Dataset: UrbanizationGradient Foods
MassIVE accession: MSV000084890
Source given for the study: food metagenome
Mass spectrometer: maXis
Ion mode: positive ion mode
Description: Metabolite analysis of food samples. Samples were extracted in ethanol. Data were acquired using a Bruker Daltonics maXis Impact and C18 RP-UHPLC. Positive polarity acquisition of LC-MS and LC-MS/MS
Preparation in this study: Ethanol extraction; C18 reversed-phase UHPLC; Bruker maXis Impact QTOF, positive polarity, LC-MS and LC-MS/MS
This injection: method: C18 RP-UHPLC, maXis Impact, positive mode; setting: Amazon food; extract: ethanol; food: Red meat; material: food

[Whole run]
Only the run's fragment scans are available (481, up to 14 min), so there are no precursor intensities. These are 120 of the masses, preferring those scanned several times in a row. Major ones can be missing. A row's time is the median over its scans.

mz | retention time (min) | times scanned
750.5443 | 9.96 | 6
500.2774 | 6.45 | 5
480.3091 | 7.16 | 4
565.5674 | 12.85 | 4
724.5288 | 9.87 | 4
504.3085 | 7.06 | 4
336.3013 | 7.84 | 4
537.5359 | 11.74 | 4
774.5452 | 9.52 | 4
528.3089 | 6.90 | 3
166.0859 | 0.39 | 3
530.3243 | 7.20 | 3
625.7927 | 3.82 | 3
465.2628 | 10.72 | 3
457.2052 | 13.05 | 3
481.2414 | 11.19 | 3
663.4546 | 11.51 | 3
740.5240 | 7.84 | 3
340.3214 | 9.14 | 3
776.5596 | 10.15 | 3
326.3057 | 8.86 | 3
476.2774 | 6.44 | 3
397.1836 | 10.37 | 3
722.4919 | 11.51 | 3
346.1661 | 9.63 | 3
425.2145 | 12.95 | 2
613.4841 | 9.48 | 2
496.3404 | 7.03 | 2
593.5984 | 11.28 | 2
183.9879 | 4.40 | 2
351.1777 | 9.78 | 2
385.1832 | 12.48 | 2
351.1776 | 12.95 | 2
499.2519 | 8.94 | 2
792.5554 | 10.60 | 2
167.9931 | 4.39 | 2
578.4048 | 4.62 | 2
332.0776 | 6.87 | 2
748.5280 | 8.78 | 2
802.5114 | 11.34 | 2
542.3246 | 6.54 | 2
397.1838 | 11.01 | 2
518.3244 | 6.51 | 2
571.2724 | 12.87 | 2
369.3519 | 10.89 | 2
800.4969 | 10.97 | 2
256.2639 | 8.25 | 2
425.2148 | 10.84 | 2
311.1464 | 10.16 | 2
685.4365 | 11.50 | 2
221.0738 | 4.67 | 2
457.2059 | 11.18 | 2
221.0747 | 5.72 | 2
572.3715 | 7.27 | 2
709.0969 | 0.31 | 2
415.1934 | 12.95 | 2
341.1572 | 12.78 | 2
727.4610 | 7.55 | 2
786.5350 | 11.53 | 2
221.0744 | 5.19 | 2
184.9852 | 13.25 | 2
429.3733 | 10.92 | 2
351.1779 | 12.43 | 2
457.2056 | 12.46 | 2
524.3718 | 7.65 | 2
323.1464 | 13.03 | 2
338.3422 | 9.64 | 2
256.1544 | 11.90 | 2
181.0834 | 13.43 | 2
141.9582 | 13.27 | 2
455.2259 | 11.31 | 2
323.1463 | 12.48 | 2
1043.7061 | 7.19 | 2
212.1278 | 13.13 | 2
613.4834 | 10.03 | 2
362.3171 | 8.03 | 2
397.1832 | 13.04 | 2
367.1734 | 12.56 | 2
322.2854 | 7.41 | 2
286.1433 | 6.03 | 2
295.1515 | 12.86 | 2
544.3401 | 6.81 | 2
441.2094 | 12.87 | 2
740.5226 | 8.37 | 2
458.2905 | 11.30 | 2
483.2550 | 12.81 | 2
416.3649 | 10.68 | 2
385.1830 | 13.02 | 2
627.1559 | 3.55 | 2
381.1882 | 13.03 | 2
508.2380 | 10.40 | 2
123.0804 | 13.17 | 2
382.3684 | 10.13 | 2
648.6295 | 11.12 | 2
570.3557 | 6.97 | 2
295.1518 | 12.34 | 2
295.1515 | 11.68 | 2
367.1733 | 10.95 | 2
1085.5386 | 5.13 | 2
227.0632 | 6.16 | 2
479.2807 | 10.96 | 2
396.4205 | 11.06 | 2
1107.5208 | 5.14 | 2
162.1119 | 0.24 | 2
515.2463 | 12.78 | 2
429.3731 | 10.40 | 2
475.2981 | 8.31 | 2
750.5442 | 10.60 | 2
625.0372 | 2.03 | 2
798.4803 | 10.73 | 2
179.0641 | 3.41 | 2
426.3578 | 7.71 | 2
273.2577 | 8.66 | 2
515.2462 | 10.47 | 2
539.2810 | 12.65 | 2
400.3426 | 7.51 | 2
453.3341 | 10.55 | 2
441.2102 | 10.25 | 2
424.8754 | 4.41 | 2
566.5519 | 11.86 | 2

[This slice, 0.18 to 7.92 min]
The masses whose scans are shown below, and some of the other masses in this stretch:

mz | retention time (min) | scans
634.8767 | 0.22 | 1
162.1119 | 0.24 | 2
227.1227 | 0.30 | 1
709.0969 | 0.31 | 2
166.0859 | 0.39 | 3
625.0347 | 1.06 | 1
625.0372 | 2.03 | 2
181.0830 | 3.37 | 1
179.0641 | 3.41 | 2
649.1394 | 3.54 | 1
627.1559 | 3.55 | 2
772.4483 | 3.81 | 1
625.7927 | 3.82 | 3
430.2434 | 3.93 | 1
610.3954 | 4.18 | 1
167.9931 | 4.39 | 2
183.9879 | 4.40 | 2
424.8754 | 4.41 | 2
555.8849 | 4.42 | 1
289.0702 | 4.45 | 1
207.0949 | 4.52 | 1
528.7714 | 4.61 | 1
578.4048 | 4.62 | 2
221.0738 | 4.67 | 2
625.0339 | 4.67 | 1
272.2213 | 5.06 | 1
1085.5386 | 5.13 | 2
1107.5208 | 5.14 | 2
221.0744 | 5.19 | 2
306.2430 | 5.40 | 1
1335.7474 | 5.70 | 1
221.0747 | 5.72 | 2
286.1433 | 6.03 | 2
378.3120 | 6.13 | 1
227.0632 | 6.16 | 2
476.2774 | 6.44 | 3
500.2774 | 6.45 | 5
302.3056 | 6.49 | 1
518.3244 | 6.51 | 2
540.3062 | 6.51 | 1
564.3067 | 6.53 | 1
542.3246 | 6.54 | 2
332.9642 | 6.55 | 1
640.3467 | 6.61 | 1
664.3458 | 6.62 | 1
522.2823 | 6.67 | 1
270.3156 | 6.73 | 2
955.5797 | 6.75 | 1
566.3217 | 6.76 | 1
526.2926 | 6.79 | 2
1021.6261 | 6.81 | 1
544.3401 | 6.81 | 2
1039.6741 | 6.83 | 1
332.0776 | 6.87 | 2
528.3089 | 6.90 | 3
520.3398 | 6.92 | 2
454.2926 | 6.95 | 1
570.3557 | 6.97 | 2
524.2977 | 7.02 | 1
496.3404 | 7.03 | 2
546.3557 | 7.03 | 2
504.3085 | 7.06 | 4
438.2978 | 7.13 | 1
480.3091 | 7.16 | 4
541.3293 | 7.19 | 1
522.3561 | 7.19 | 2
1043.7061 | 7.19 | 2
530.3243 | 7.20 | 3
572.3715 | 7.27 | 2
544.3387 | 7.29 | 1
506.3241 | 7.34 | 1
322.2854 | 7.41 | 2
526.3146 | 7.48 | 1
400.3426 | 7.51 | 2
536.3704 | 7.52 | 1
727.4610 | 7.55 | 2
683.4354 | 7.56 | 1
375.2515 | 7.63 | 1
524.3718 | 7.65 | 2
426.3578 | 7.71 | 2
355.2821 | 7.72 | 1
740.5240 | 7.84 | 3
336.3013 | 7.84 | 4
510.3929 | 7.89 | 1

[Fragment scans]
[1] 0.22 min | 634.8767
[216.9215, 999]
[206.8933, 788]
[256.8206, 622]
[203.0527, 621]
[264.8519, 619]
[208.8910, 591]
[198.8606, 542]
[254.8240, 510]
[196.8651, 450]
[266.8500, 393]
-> Reads as salt cluster ion.

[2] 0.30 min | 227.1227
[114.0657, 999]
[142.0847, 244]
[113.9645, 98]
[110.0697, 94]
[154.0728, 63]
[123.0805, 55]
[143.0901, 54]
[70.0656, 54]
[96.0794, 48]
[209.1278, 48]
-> Possibly a dimer of the ion at 114.0657. Fragments with one fitting formula: 123.0805 C8H11O+, 114.0657 C4H8N3O+, 70.0656 C4H8N+.

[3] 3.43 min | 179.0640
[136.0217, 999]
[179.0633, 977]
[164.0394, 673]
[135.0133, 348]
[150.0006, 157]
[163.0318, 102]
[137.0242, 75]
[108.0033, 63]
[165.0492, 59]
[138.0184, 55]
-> [M+H]+ of C9H10N2S; best candidate, uncertain: N,N-dimethyl-1,3-benzothiazol-2-amine, CN(C)c1nc2ccccc2s1.
Chance of each structure for C9H10N2S [M+H]+:
N,N-dimethyl-1,3-benzothiazol-2-amine, CN(C)c1nc2ccccc2s1 (0.67)
other (0.33)
Annotated peaks:
179.0633: C9H11N2S+ precursor
164.0394: C8H8N2S+•
163.0318: C8H7N2S+ loss of CH4
136.0217: C7H6NS+ loss of C2H5N
135.0133: C7H5NS+•

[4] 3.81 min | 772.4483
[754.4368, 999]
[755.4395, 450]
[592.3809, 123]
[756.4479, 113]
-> Likely formula C39H65NO14 ([M+H]+, ion C39H66NO14+).
Annotated peaks:
754.4368: C39H64NO13+ loss of H2O

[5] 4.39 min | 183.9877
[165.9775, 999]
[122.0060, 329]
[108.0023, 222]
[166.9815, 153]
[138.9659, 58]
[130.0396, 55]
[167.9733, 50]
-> [M+H]+ of C7H5NOS2; best candidate, uncertain: 2-hydroxysulfanyl-1,3-benzothiazole, OSc1nc2ccccc2s1.
Chance of each structure for C7H5NOS2 [M+H]+:
2-hydroxysulfanyl-1,3-benzothiazole, OSc1nc2ccccc2s1 (0.60)
other (0.40)
Annotated peaks:
165.9775: C7H4NS2+ loss of H2O
122.0060: C6H4NS+ loss of CH2OS
108.0023: C6H4S+•

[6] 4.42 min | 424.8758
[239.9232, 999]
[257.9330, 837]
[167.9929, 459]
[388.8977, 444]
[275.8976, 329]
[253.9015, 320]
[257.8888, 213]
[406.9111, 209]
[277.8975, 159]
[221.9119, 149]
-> Reads as inorganic or metal-containing ion.

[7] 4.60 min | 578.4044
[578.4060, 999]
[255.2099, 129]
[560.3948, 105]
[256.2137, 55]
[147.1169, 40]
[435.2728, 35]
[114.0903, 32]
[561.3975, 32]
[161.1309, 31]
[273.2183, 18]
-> Tentatively CC1CCC2(NC1)OC1CC3C4CCC5CC(OC6OC(CO)C(O)C(O)C6O)CCC5(C)C4CCC3(C)C1C2C or a related isomer (C33H55NO7, [M+H]+). Class: Steroids and steroid derivatives.
Annotated peaks:
578.4060: C33H56NO7+ precursor
560.3948: C33H54NO6+ loss of H2O
435.2728: C25H39O6+
255.2099: C19H27+
147.1169: C11H15+
114.0903: C6H12NO+

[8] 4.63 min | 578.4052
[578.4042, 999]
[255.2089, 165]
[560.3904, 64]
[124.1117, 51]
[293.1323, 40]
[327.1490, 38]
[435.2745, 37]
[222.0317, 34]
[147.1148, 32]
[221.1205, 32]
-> Ion formula probably C33H56NO7+.

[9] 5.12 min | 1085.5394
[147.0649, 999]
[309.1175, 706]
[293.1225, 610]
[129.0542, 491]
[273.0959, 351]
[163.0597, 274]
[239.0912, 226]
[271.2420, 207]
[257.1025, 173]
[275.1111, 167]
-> [M+H]+ of Capsianoside ii (C50H84O25); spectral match. C=CC(C)(CCC=C(C)CCC=C(C)CCC=C(C)COC1OC(C)C(O)C(OC2OC(COC3OC(C)C(O)C(O)C3O)C(O)C(O)C2O)C1O)OC1OC(CO)C(O)C(O)C1OC1OC(CO)C(O)C(O)C1O Regioisomers cannot be ruled out by MS2. Compound class: Lipids and lipid-like molecules / Prenol lipids.
Annotated peaks:
309.1175: C12H21O9+
293.1225: C12H21O8+
275.1111: C12H19O7+
273.0959: C12H17O7+
271.2420: C20H31+
257.1025: C12H17O6+
239.0912: C12H15O5+
163.0597: C6H11O5+
147.0649: C6H11O4+
129.0542: C6H9O3+

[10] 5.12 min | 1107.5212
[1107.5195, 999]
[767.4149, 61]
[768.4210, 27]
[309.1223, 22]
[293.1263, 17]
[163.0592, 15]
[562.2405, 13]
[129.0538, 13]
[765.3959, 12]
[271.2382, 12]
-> Appears at about the same time as scan 9, and together they fit one molecule, C50H84O25, as [M+H]+ there and [M+Na]+ here. Likely Capsianoside ii, C=CC(C)(CCC=C(C)CCC=C(C)CCC=C(C)COC1OC(C)C(O)C(OC2OC(COC3OC(C)C(O)C(O)C3O)C(O)C(O)C2O)C1O)OC1OC(CO)C(O)C(O)C1OC1OC(CO)C(O)C(O)C1O or a close isomer (C50H84O25, [M+Na]+). Class: Prenol lipids. This ion alone may not settle the call.
Annotated peaks:
1107.5195: C50H84NaO25+ precursor
767.4149: C38H64NaO14+
163.0592: C6H11O5+
129.0538: C6H9O3+

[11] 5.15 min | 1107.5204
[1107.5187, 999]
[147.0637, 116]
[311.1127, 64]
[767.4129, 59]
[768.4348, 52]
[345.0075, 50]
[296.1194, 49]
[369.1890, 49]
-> Elutes with scan 9, and the two masses fit one molecule, C50H84O25, as [M+H]+ there and [M+Na]+ here. So this ion is probably C50H84NaO25+.
Annotated peaks:
1107.5187: C50H84NaO25+ precursor
311.1127: C15H19O7+
296.1194: C22H16O+•

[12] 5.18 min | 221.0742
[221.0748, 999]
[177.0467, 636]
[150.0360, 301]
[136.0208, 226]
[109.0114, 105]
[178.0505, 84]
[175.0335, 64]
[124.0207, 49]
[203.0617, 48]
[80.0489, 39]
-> Ion formula C11H13N2OS+; adduct and structure open. A better scan would help confirm this.

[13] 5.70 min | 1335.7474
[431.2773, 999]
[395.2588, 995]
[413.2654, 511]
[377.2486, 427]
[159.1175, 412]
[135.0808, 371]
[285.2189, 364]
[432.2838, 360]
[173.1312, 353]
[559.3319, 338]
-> Fragments with one fitting formula: 135.0808 C9H11O+.

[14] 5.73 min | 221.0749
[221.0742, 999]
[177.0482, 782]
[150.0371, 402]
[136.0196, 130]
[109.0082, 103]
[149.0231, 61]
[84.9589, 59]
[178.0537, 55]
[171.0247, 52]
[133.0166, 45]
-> [M+H]+ of C11H12N2OS; best candidate, uncertain: 2-(4-Morpholinyl)benzothiazole, c1ccc2sc(N3CCOCC3)nc2c1. Class: Benzothiazoles.
Chance of each structure for C11H12N2OS [M+H]+:
2-(4-Morpholinyl)benzothiazole, c1ccc2sc(N3CCOCC3)nc2c1 (0.63)
other (0.37)
Annotated peaks:
221.0742: C11H13N2OS+ precursor
177.0482: C9H9N2S+ loss of C2H4O
150.0371: C8H8NS+ loss of C3H5NO

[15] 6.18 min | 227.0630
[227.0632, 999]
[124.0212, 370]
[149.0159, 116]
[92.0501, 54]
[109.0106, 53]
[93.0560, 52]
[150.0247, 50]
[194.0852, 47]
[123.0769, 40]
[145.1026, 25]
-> [M+H]+ of C13H10N2S; best candidate, uncertain: N-phenyl-1,3-benzothiazol-2-amine, c1ccc(Nc2nc3ccccc3s2)cc1. Class: Benzothiazoles.
Chance of each structure for C13H10N2S [M+H]+:
N-phenyl-1,3-benzothiazol-2-amine, c1ccc(Nc2nc3ccccc3s2)cc1 (0.55)
other (0.45)
Annotated peaks:
227.0632: C13H11N2S+ precursor
150.0247: C7H6N2S+•
149.0159: C7H5N2S+ loss of C6H6
124.0212: C6H6NS+
109.0106: C6H5S+
92.0501: C6H6N+

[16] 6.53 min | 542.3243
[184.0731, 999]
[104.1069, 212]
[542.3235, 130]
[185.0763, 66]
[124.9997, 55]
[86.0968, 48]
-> [M+H]+ of LPC 20:5, C28H48NO7P (rule-based lipid annotation).
Annotated peaks:
542.3235: C28H49NO7P+ precursor
184.0731: C5H15NO4P+
124.9997: C2H6O4P+
104.1069: C5H14NO+
86.0968: C5H12N+

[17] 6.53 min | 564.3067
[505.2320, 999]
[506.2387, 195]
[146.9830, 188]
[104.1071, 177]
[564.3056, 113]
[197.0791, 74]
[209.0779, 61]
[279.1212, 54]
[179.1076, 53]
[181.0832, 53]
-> Appears at about the same time as scan 16, and the two masses fit one molecule, C28H48NO7P, as [M+H]+ there and [M+Na]+ here. Tentatively the lipid LPC 20:5 (C28H48NO7P, [M+Na]+).
Annotated peaks:
564.3056: C28H48NNaO7P+ precursor
506.2387: C25H40NaO7P+•
505.2320: C25H39NaO7P+ loss of C3H9N
197.0791: C8H14NaO4+
181.0832: C8H14NaO3+
146.9830: C4H4O4P+
104.1071: C5H14NO+

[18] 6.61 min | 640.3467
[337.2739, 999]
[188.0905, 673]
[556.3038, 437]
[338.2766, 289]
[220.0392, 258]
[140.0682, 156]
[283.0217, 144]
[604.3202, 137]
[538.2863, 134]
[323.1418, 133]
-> Tentatively CCCCCC=CCC=CCCCCCCCC(=O)OCC(O)COP(=O)(O)OCCNCC1(O)OCC(O)C(O)C1O or a related isomer (C29H54NO12P, [M+H]+). Class: Glycerophospholipids.
Chance of each structure for C29H54NO12P [M+H]+:
CCCCCC=CCC=CCCCCCCCC(=O)OCC(O)COP(=O)(O)OCCNCC1(O)OCC(O)C(O)C1O (0.44)
CCCCCC=CCC=CCCCCCCCC(=O)OC(CO)COP(=O)(O)OCCNCC1(O)OCC(O)C(O)C1O (0.27)
Hexosyl LPE 18:2, CCCCCC=CCC=CCCCCCCCC(=O)OC(CO)COP(=O)(O)OCCNC1OC(CO)C(O)C(O)C1O (0.06)
other (0.23)
Annotated peaks:
556.3038: C28H47NO8P+
337.2739: C21H37O3+
283.0217: C8H12O9P+
188.0905: C8H14NO4+

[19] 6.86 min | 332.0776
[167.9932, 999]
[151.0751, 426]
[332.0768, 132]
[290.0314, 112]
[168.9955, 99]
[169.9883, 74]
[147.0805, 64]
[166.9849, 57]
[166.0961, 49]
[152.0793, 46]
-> Tentative formulas, best first: C11H19NNaO7S+, score 0.26.

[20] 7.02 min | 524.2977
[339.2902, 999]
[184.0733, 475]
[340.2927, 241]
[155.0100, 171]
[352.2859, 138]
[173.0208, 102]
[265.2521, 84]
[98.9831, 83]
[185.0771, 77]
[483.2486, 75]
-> Tentatively the lipid LPS 18:1 (C24H46NO9P, [M+H]+).
Annotated peaks:
352.2859: C21H38NO3+
339.2902: C21H39O3+
265.2521: C18H33O+
184.0733: C5H15NO4P+
173.0208: C3H10O6P+
155.0100: C3H8O5P+
98.9831: H4O4P+

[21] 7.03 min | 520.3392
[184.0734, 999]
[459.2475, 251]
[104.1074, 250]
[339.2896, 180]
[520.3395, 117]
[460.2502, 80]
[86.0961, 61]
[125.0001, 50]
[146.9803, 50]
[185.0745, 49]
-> Tentatively the lipid LPC 18:2 (C26H50NO7P, [M+H]+).
Annotated peaks:
520.3395: C26H51NO7P+ precursor
339.2896: C21H39O3+
184.0734: C5H15NO4P+
125.0001: C2H6O4P+
104.1074: C5H14NO+
86.0961: C5H12N+

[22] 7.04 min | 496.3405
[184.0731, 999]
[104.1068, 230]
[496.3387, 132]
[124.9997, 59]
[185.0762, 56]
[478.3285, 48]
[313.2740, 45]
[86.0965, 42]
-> [M+H]+ of LPC 16:0, C24H50NO7P (rule-based lipid annotation). Branching and the place of the chain on the backbone are not determined.
Annotated peaks:
496.3387: C24H51NO7P+ precursor
478.3285: C24H49NO6P+ loss of H2O
313.2740: C19H37O3+
184.0731: C5H15NO4P+
124.9997: C2H6O4P+
104.1068: C5H14NO+
86.0965: C5H12N+

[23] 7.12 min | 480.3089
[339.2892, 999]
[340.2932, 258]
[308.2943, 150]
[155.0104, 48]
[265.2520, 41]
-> Lipid: LPE 18:1 (C23H46NO7P, [M+H]+). The chain is known only by its carbons and double bonds.
Annotated peaks:
339.2892: C21H39O3+
308.2943: C20H38NO+
265.2520: C18H33O+
155.0104: C3H8O5P+

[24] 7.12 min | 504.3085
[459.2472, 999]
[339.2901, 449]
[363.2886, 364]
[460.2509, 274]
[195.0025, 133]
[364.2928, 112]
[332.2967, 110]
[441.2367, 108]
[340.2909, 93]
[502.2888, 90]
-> LPE 20:3, C25H46NO7P, [M+H]+; lysophosphatidylethanolamine by its class-specific fragments. Double-bond position and branching are not determined.
Annotated peaks:
363.2886: C23H39O3+
339.2901: C21H39O3+

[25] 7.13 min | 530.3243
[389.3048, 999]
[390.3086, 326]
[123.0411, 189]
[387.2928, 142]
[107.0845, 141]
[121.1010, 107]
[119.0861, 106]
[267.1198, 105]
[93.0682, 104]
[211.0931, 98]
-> Ion formula C27H49NO7P+; adduct and structure open. Class: Glycerophospholipids.
Annotated peaks:
389.3048: C25H41O3+
121.1010: C9H13+
119.0861: C9H11+
107.0845: C8H11+

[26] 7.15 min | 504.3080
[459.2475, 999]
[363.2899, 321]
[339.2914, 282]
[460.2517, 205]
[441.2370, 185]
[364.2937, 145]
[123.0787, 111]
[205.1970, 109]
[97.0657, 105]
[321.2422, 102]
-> lysophosphatidylethanolamine; LPE 20:3; C25H46NO7P; [M+H]+.
Annotated peaks:
363.2899: C23H39O3+
339.2914: C24H37N+•
321.2422: C20H33O3+

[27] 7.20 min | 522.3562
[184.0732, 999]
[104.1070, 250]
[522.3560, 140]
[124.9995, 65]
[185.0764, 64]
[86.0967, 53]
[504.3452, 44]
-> lysophosphatidylcholine; LPC 18:1; C26H52NO7P; [M+H]+.
Annotated peaks:
522.3560: C26H53NO7P+ precursor
504.3452: C26H51NO6P+ loss of H2O
184.0732: C5H15NO4P+
124.9995: C2H6O4P+
104.1070: C5H14NO+
86.0967: C5H12N+

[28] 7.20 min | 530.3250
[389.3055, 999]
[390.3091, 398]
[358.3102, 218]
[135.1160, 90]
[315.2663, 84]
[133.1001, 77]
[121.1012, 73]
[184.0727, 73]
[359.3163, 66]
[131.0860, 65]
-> Ion formula C27H49NO7P+; adduct and structure open. Class: Glycerophospholipids.
Annotated peaks:
389.3055: C25H41O3+
358.3102: C24H40NO+
315.2663: C22H35O+
184.0727: C5H15NO4P+
135.1160: C10H15+
133.1001: C10H13+
131.0860: C10H11+
121.1012: C9H13+

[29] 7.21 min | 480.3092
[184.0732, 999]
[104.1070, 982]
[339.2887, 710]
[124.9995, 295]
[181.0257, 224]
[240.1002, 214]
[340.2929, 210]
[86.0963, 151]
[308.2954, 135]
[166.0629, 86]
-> Ion formula C23H47NO7P+; adduct and structure open. Class: Glycerophospholipids.
Annotated peaks:
339.2887: C21H39O3+
308.2954: C20H38NO+
240.1002: C8H19NO5P+
184.0732: C5H15NO4P+
181.0257: C5H10O5P+
166.0629: C5H13NO3P+
124.9995: C2H6O4P+
104.1070: C5H14NO+
86.0963: C5H12N+

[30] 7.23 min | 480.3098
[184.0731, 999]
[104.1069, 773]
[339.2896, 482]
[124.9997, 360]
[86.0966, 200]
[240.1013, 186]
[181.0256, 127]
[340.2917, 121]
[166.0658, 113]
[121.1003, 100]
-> Ion formula C23H47NO7P+; adduct and structure open. Class: Glycerophospholipids.
Annotated peaks:
339.2896: C21H39O3+
184.0731: C5H15NO4P+
181.0256: C5H10O5P+
166.0658: C12H8N+
124.9997: C2H6O4P+
121.1003: C9H13+
104.1069: C5H14NO+
86.0966: C5H12N+

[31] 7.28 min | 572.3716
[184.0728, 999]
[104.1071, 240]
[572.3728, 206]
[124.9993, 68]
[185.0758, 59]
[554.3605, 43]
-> LPC 22:4, C30H54NO7P, [M+H]+; lysophosphatidylcholine by its class-specific fragments.
Annotated peaks:
572.3728: C30H55NO7P+ precursor
554.3605: C30H53NO6P+ loss of H2O
184.0728: C5H15NO4P+
124.9993: C2H6O4P+
104.1071: C5H14NO+

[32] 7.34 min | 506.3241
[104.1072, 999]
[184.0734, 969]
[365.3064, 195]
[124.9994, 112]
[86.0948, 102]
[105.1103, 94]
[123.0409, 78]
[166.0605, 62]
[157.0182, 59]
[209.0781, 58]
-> Ion formula probably C25H49NO7P+. This spectrum alone may not be enough to confirm it.
Annotated peaks:
365.3064: C23H41O3+
184.0734: C5H15NO4P+
124.9994: C2H6O4P+
104.1072: C5H14NO+

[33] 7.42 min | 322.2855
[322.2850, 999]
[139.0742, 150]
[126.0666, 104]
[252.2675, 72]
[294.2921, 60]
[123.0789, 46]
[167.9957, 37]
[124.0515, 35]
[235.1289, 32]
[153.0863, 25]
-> Tentative formulas, best first: C19H36N3O+, score 0.23.

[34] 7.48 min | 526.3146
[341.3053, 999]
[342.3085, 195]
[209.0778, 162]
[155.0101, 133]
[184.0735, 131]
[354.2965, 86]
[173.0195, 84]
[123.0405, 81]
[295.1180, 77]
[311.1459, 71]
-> Likely the lipid LPS 18:0 (C24H48NO9P, [M+H]+).
Annotated peaks:
341.3053: C21H41O3+
184.0735: C5H15NO4P+
155.0101: C3H8O5P+

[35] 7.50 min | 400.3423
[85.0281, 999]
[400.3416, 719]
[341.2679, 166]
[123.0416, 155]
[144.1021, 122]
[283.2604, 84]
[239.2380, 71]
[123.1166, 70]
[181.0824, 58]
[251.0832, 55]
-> Level 3: CAR 16:0 | C23H45NO4 | [M+H]+. Branching and the place of the chain on the backbone are not determined.
Annotated peaks:
400.3416: C23H46NO4+ precursor
341.2679: C20H37O4+ loss of C3H9N
144.1021: C7H14NO2+
123.1166: C9H15+
85.0281: C4H5O2+

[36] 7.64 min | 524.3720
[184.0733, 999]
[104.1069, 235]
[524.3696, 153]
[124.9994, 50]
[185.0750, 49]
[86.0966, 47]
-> Lipid: LPC 18:0 (C26H54NO7P, [M+H]+). Branching and the place of the chain on the backbone are not determined.
Annotated peaks:
524.3696: C26H55NO7P+ precursor
184.0733: C5H15NO4P+
124.9994: C2H6O4P+
104.1069: C5H14NO+
86.0966: C5H12N+

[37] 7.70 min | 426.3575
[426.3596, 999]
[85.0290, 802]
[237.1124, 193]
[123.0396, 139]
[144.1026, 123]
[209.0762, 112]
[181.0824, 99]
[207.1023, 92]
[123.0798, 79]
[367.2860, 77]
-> acylcarnitine; CAR 18:1; C25H47NO4; [M+H]+. Double-bond position and branching are not determined.
Annotated peaks:
426.3596: C25H48NO4+ precursor
207.1023: C12H15O3+
144.1026: C7H14NO2+
123.0798: C8H11O+
85.0290: C4H5O2+

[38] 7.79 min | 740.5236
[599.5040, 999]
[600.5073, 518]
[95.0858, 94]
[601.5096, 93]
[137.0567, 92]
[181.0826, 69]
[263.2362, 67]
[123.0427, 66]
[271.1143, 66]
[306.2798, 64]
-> Ion formula C41H75NO8P+; adduct and structure open. Class: Glycerophospholipids.
Annotated peaks:
600.5073: C39H68O4+•
599.5040: C39H67O4+
306.2798: C20H36NO+
263.2362: C18H31O+
95.0858: C7H11+

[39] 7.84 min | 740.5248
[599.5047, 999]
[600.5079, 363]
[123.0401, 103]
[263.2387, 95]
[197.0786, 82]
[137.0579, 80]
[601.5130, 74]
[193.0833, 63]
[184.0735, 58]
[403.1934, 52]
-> Ion formula C41H75NO8P+; adduct and structure open. Class: Glycerophospholipids.
Annotated peaks:
599.5047: C39H67O4+
184.0735: C5H15NO4P+

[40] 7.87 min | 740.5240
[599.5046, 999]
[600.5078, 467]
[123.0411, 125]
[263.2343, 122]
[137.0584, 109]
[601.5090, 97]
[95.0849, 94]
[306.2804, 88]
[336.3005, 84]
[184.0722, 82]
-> Ion formula C41H75NO8P+; adduct and structure open. Class: Glycerophospholipids.
Annotated peaks:
599.5046: C39H67O4+
184.0722: C5H15NO4P+
95.0849: C7H11+

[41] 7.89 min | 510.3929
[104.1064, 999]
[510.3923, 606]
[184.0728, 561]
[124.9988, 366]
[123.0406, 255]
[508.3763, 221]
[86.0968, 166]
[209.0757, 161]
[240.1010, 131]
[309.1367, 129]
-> Tentatively the lipid LPC O-18:0 (C26H56NO6P, [M+H]+).
Annotated peaks:
510.3923: C26H57NO6P+ precursor
184.0728: C5H15NO4P+
124.9988: C2H6O4P+
104.1064: C5H14NO+
86.0968: C5H12N+

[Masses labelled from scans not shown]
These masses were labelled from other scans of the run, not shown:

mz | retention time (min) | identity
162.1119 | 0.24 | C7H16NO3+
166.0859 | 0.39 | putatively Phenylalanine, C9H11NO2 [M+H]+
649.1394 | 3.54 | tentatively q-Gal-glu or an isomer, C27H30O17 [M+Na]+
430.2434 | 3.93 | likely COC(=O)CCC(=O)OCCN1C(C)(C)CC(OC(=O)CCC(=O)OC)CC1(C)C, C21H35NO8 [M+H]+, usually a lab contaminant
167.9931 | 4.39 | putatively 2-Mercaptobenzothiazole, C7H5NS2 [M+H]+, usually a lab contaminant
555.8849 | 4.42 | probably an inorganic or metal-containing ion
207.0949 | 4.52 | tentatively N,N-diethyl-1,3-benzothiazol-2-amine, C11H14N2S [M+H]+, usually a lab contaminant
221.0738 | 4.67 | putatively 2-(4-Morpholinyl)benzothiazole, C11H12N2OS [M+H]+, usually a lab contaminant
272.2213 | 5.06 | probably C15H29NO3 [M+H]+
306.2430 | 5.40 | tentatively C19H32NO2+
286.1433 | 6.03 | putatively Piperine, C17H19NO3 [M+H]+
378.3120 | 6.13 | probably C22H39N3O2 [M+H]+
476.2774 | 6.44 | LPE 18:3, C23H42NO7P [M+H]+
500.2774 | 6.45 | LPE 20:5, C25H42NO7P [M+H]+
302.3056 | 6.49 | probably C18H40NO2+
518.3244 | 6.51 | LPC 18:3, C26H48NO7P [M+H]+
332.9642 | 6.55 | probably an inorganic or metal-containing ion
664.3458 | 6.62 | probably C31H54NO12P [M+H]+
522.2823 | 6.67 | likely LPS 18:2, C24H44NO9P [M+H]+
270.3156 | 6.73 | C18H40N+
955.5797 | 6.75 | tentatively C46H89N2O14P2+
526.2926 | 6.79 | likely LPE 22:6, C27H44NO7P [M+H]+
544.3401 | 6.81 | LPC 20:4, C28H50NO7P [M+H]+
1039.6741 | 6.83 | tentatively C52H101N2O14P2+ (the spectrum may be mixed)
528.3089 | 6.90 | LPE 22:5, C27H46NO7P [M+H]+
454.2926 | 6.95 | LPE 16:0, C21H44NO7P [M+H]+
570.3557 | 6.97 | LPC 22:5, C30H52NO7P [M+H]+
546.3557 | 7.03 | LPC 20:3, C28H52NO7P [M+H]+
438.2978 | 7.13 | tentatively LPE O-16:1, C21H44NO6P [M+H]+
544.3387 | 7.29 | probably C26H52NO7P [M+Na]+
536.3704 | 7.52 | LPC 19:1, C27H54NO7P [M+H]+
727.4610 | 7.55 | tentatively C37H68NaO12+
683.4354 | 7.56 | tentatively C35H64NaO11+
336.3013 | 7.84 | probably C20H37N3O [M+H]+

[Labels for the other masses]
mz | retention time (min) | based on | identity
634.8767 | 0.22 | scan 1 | probably a salt cluster ion
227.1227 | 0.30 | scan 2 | unknown
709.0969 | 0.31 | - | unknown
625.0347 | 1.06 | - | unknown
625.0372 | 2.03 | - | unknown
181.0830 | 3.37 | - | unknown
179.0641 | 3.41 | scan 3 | tentatively N,N-dimethyl-1,3-benzothiazol-2-amine, C9H10N2S [M+H]+, usually a lab contaminant
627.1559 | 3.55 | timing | probably [M+H]+ of the molecule that gives 649.1394 (tentatively q-Gal-glu or an isomer)
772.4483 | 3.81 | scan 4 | probably C39H65NO14 [M+H]+
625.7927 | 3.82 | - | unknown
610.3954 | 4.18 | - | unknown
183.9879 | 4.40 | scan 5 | tentatively 2-hydroxysulfanyl-1,3-benzothiazole, C7H5NOS2 [M+H]+, usually a lab contaminant
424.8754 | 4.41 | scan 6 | probably an inorganic or metal-containing ion
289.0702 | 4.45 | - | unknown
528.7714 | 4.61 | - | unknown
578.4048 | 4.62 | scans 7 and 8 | tentatively CC1CCC2(NC1)OC1CC3C4CCC5CC(OC6OC(CO)C(O)C(O)C6O)CCC5(C)C4CCC3(C)C1C2C or an isomer, C33H55NO7 [M+H]+
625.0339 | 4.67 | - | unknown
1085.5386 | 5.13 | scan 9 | putatively Capsianoside ii or an isomer, C50H84O25 [M+H]+
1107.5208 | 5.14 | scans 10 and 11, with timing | probably [M+Na]+ of the molecule that gives 1085.5386 (putatively Capsianoside ii or an isomer)
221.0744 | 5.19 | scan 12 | probably C11H13N2OS+
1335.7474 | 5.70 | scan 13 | unknown
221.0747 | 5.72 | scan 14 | tentatively 2-(4-Morpholinyl)benzothiazole, C11H12N2OS [M+H]+, usually a lab contaminant
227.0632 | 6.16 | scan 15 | tentatively N-phenyl-1,3-benzothiazol-2-amine, C13H10N2S [M+H]+, usually a lab contaminant
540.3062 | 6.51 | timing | probably [M+Na]+ of the molecule that gives 518.3244 (LPC 18:3)
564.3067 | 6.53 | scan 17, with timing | probably [M+Na]+ of the molecule that gives 542.3246 (LPC 20:5)
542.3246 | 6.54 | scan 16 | LPC 20:5, C28H48NO7P [M+H]+
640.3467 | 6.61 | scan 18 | tentatively CCCCCC=CCC=CCCCCCCCC(=O)OCC(O)COP(=O)(O)OCCNCC1(O)OCC(O)C(O)C1O or an isomer, C29H54NO12P [M+H]+
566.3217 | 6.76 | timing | probably [M+Na]+ of the molecule that gives 544.3401 (LPC 20:4)
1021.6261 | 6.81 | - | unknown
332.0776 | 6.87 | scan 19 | unknown
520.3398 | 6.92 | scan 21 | tentatively LPC 18:2, C26H50NO7P [M+H]+
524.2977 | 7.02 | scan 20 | tentatively LPS 18:1, C24H46NO9P [M+H]+
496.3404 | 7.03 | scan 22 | LPC 16:0, C24H50NO7P [M+H]+
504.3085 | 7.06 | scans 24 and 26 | LPE 20:3, C25H46NO7P [M+H]+
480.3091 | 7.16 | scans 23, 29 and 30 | LPE 18:1, C23H46NO7P [M+H]+
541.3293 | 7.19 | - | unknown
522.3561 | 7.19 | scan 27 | LPC 18:1, C26H52NO7P [M+H]+
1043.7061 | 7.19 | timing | probably [2M+H]+ of the molecule that gives 522.3561 (LPC 18:1)
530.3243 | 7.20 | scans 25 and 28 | C27H49NO7P+
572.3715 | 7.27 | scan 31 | LPC 22:4, C30H54NO7P [M+H]+
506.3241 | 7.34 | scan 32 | tentatively C25H49NO7P+
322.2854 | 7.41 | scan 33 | unknown
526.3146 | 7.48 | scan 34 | likely LPS 18:0, C24H48NO9P [M+H]+
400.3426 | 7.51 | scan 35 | CAR 16:0, C23H45NO4 [M+H]+
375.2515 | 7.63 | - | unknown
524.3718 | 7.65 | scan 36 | LPC 18:0, C26H54NO7P [M+H]+
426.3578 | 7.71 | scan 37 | CAR 18:1, C25H47NO4 [M+H]+
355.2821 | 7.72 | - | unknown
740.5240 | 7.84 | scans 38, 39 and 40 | C41H75NO8P+
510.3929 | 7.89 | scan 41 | tentatively LPC O-18:0, C26H56NO6P [M+H]+

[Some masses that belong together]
- At 3.54 min, 2 masses probably come from one molecule, tentatively q-Gal-glu or an isomer (C27H30O17): 649.1394 [M+Na]+ and 627.1559 [M+H]+.
- At 5.13 min, 2 masses probably come from one molecule, putatively Capsianoside ii or an isomer (C50H84O25): 1085.5386 [M+H]+ and 1107.5208 [M+Na]+.
- At 6.51 min, 2 masses probably come from one molecule, LPC 18:3 (C26H48NO7P): 518.3244 [M+H]+ and 540.3062 [M+Na]+.
- At 6.54 min, 2 masses probably come from one molecule, LPC 20:5 (C28H48NO7P): 542.3246 [M+H]+ and 564.3067 [M+Na]+.
- At 6.81 min, 2 masses probably come from one molecule, LPC 20:4 (C28H50NO7P): 544.3401 [M+H]+ and 566.3217 [M+Na]+.
- At 7.19 min, 2 masses probably come from one molecule, LPC 18:1 (C26H52NO7P): 522.3561 [M+H]+ and 1043.7061 [2M+H]+.